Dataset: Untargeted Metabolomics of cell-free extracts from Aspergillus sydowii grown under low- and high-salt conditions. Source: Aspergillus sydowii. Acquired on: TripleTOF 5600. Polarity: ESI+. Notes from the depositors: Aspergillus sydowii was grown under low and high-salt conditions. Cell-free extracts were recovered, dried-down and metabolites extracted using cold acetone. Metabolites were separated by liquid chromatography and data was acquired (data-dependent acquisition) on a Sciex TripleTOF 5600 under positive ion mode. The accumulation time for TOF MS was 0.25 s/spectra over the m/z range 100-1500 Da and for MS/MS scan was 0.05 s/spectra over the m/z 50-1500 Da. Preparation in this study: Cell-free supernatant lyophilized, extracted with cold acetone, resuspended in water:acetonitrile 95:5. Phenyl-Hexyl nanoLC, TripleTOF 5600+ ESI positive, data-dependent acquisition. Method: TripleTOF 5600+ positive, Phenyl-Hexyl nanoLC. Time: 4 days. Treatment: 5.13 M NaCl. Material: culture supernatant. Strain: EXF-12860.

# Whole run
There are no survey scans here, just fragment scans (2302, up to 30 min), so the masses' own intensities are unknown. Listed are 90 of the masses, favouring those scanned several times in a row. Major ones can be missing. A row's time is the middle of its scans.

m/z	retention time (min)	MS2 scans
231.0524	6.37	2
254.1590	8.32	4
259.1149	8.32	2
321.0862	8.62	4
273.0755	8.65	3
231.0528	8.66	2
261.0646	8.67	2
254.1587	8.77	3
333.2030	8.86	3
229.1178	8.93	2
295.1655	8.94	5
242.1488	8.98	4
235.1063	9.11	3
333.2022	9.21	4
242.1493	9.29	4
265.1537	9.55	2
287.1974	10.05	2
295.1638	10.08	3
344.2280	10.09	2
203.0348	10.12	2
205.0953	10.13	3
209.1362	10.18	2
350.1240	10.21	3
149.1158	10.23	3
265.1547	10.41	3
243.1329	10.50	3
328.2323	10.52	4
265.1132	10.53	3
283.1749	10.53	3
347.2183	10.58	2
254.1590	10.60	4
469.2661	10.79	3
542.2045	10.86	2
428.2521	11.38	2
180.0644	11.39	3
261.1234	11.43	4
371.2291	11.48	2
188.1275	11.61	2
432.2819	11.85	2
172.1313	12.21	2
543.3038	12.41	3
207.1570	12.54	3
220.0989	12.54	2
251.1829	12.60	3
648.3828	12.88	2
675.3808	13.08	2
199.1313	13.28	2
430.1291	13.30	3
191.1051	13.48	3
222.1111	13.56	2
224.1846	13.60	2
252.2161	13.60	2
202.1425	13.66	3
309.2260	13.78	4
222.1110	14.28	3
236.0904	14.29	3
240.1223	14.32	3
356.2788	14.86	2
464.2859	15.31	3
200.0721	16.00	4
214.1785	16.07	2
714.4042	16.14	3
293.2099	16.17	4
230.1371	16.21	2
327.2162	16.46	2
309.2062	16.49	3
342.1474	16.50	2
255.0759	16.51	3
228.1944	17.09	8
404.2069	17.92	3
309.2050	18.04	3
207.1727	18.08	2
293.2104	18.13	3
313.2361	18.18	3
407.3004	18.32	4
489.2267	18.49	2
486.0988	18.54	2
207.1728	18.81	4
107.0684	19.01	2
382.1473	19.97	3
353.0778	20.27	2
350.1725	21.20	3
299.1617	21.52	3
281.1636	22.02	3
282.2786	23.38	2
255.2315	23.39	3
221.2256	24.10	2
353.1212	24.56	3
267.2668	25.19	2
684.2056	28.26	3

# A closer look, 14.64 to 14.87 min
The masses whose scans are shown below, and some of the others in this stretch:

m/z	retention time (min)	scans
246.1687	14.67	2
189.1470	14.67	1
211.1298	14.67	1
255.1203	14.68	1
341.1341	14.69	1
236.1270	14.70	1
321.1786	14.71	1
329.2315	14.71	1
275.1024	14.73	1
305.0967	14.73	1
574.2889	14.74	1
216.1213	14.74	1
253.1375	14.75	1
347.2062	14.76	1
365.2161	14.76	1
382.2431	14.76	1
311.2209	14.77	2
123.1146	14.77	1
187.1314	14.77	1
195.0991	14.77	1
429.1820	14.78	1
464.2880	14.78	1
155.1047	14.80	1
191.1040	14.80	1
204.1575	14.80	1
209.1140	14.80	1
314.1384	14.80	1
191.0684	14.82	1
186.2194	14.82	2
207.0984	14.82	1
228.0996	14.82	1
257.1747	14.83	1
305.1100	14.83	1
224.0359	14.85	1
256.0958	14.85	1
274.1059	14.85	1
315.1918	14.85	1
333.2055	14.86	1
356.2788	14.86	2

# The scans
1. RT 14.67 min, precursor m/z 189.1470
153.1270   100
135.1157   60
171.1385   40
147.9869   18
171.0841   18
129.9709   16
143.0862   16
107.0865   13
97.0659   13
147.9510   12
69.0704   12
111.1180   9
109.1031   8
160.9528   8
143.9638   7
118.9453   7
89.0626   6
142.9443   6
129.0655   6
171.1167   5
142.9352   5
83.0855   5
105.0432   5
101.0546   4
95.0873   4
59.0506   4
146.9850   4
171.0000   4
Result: Best ion formula, uncertain: C10H21O3+.
Fragment ions:
- 171.1385 = C10H19O2+ loss of H2O
- 153.1270 = C10H17O+ loss of 2 H2O
- 135.1157 = C10H15+ loss of 3 H2O
- 111.1180 = C8H15+ loss of C2H6O3
- 109.1031 = C8H13+
- 107.0865 = C8H11+
- 97.0659 = C6H9O+
- 95.0873 = C7H11+
- 83.0855 = C6H11+
- 69.0704 = C5H9+
- 59.0506 = C3H7O+

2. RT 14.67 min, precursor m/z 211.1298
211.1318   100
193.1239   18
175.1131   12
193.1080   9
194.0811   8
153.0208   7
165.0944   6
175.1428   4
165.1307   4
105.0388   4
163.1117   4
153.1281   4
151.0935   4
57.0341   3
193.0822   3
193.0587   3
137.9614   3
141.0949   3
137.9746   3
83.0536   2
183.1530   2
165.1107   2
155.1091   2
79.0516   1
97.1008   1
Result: Best ion formula, uncertain: C10H20NaO3+. This ion alone may not settle the call.

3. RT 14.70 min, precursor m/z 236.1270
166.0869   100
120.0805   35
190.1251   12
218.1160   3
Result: Best ion formula, uncertain: C13H18NO3+. Class: Carboxylic acids and derivatives.
Fragment ions:
- 190.1251 = C12H16NO+ loss of CH2O2
- 166.0869 = C9H12NO2+ loss of C4H6O
- 120.0805 = C8H10N+
Ranked candidates for C13H17NO3 [M+H]+:
- 2-(2-methylpropanoylamino)-3-phenylpropanoic acid, CC(C)C(=O)NC(Cc1ccccc1)C(=O)O: 29%
- Phe-C4:0, CCCC(=O)NC(Cc1ccccc1)C(=O)O: 16%
- not listed: 55%

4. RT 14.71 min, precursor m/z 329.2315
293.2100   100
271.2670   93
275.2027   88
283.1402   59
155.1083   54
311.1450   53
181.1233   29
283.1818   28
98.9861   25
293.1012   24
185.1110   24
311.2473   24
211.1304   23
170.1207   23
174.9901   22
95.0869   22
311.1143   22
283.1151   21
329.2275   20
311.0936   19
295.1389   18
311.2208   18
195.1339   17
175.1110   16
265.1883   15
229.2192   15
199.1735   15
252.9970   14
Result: Best ion formula, uncertain: C18H33O5+.

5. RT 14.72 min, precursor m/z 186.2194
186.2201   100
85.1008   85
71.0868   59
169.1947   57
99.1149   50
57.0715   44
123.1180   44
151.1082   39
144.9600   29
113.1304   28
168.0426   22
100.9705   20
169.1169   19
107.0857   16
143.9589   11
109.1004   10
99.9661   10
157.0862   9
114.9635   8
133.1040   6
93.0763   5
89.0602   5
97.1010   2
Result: Composition C12H28N+; not identified further.

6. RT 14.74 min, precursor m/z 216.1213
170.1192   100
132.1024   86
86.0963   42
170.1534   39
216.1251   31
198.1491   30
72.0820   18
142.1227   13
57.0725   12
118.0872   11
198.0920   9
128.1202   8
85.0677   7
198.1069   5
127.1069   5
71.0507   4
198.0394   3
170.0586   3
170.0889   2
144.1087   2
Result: Likely formula C10H17NO4 ([M+H]+, ion C10H18NO4+). Class: Carboxylic acids and derivatives.
Fragment ions:
- 216.1251 = precursor
- 170.1192 = C9H16NO2+ loss of CH2O2
- 142.1227 = C8H16NO+ loss of C2H2O3
- 132.1024 = C6H14NO2+ loss of C4H4O2
- 118.0872 = C5H12NO2+ loss of C5H6O2
- 86.0963 = C5H12N+
- 72.0820 = C4H10N+

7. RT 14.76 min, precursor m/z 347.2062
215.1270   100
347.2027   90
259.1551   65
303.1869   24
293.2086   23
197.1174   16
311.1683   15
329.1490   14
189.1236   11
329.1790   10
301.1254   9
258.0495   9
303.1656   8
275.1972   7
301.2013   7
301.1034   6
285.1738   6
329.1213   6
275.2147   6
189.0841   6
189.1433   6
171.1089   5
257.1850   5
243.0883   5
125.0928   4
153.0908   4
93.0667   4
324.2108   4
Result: Composition C17H31O7+; not identified further. This ion alone may not settle the call.
Fragment ions:
- 301.2013 = C16H29O5+ loss of CH2O2
- 259.1551 = C13H23O5+ loss of C4H8O2
- 215.1270 = C11H19O4+
- 197.1174 = C11H17O3+

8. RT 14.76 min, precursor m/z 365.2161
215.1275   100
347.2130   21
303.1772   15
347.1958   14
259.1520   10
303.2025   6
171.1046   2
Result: Likely formula C17H32O8 ([M+H]+, ion C17H33O8+).
Fragment ions:
- 303.1772 = C15H27O6+ loss of C2H6O2
- 259.1520 = C13H23O5+
- 215.1275 = C11H19O4+
Ranked candidates for C17H32O8 [M+H]+:
- O=C(O)CCCCCCCC(=O)OCCOCCOCCOCCO (in silico): 20%
- bis[2-(2-hydroxyethoxy)ethyl] nonanedioate, O=C(CCCCCCCC(=O)OCCOCCO)OCCOCCO: 3%
- not listed: 77%

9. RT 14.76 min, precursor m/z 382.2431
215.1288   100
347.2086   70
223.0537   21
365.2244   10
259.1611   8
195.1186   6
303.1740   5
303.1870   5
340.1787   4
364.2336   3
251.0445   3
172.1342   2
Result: Appears at about the same time as scan 8, and the two masses fit one molecule, C17H32O8, as [M+H]+ there and [M+NH4]+ here. The ion is then C17H36NO8+.

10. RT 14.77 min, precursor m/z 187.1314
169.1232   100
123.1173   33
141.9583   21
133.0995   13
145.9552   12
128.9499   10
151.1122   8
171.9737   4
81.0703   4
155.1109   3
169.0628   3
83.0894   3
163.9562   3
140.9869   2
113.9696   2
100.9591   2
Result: Likely formula C10H18O3 ([M+H]+, ion C10H19O3+).
Fragment ions:
- 169.1232 = C10H17O2+ loss of H2O
- 151.1122 = C10H15O+ loss of 2 H2O
- 133.0995 = C10H13+ loss of 3 H2O
- 123.1173 = C9H15+ loss of CH2O2 + H2O
Ranked candidates for C10H18O3 [M+H]+:
- 10-oxocapric acid, O=CCCCCCCCCC(=O)O: 26%
- 9-oxo capric acid, CC(=O)CCCCCCCC(=O)O: 9%
- 4-Oxodecanoic acid, CCCCCCC(=O)CCC(=O)O: 6%
- not listed: 59%

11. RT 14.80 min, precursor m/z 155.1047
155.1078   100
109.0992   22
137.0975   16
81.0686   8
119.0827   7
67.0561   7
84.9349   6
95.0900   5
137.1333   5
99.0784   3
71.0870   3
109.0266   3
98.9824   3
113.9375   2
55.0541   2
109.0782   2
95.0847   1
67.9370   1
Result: Likely formula C9H14O2 ([M+H]+, ion C9H15O2+).

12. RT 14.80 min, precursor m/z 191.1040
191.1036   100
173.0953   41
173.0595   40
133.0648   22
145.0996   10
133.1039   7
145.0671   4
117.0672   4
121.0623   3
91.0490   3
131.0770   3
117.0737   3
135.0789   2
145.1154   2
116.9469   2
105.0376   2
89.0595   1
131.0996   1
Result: Composition C10H16NaO2+; not identified further. This ion alone may not settle the call.

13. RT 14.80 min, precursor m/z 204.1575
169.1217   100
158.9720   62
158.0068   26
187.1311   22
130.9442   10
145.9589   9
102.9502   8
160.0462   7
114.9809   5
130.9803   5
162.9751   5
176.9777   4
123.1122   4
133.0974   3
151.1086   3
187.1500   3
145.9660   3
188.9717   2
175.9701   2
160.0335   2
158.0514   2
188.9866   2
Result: Elutes with scan 10, and the two masses fit one molecule, C10H18O3, as [M+H]+ there and [M+NH4]+ here. So this ion is probably C10H22NO3+.
Fragment ions:
- 187.1311 = C10H19O3+ loss of NH3
- 169.1217 = C10H17O2+ loss of H2O + NH3

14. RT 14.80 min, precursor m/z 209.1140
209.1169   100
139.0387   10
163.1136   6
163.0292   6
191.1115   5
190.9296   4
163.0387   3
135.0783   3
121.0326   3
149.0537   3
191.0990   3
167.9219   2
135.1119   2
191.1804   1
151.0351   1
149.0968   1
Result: Comes out with scan 10, and together they fit one molecule, C10H18O3, as [M+H]+ there and [M+Na]+ here. That would make the ion C10H18NaO3+.

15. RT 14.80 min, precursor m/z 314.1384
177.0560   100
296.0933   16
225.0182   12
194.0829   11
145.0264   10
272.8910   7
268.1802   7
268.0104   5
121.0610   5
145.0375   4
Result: Likely formula C18H19NO4 ([M+H]+, ion C18H20NO4+).
Fragment ions:
- 194.0829 = C10H12NO3+
- 177.0560 = C10H9O3+
Ranked candidates for C18H19NO4 [M+H]+:
- COc1ccc(C=CC(=O)NCCc2ccc(O)cc2)cc1O: 46%
- feruloyltyramine, COc1cc(C=CC(=O)NCCc2ccc(O)cc2)ccc1O: 34%
- not listed: 20%

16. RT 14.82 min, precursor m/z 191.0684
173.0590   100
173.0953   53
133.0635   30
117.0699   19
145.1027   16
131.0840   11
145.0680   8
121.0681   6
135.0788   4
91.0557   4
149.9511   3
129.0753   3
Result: Composition C11H11O3+; not identified further.
Fragment ions:
- 173.0590 = C11H9O2+ loss of H2O
- 135.0788 = C9H11O+ loss of C2O2
- 133.0635 = C9H9O+ loss of C2H2O2
- 117.0699 = C9H9+ loss of C2H2O3

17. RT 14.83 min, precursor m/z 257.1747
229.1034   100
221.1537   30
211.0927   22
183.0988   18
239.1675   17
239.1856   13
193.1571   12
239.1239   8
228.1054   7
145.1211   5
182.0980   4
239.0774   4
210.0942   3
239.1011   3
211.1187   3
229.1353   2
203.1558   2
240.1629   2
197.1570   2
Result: Best ion formula, uncertain: C14H25O4+. This scan alone may not settle the call. Much of the strong signal is not assigned to this ion.

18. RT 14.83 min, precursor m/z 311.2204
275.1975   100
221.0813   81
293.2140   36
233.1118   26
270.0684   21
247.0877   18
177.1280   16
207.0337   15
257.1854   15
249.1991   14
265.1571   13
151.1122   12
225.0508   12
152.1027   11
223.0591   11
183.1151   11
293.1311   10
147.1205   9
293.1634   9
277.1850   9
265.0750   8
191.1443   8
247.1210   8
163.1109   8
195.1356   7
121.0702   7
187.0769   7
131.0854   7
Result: Best ion formula, uncertain: C18H31O4+. This scan alone may not settle the call.

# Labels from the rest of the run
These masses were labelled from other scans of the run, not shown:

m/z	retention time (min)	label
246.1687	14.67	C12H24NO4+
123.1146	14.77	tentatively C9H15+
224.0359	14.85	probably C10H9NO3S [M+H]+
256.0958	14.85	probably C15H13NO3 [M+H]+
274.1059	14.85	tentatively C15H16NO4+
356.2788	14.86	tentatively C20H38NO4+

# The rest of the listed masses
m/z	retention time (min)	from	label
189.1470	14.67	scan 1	tentatively C10H21O3+
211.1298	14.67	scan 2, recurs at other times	tentatively C10H20NaO3+ (perhaps background, or a peak's tail)
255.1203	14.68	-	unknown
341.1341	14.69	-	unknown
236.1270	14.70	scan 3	tentatively C13H18NO3+
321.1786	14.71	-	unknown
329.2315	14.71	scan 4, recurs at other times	tentatively C18H33O5+ (perhaps background, or a peak's tail)
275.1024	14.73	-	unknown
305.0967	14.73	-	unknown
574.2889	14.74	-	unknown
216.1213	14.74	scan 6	probably C10H17NO4 [M+H]+
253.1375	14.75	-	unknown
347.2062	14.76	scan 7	probably C17H31O7+
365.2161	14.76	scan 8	probably C17H32O8 [M+H]+
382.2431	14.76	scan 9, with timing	probably [M+NH4]+ of the molecule that gives 365.2161 (C17H32O8)
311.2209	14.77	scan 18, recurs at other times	tentatively C18H31O4+ (perhaps background, or a peak's tail)
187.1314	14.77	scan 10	probably C10H18O3 [M+H]+
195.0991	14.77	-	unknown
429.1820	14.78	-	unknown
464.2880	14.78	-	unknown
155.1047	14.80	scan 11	probably C9H14O2 [M+H]+
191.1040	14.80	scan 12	probably C10H16NaO2+
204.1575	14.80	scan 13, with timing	probably [M+NH4]+ of the molecule that gives 187.1314 (C10H18O3)
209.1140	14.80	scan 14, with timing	probably [M+Na]+ of the molecule that gives 187.1314 (C10H18O3)
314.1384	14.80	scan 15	probably C18H19NO4 [M+H]+
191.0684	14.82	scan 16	C11H11O3+
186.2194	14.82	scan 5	probably C12H28N+
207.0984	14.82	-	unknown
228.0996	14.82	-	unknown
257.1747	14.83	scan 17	tentatively C14H25O4+ (the spectrum may be mixed)
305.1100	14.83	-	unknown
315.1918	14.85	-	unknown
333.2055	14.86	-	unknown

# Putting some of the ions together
- At 14.76 min, 2 masses probably come from one molecule, C17H32O8: 365.2161 [M+H]+ and 382.2431 [M+NH4]+.
- At 14.77 min, 3 masses probably come from one molecule, C10H18O3: 187.1314 [M+H]+, 209.1140 [M+Na]+ and 204.1575 [M+NH4]+.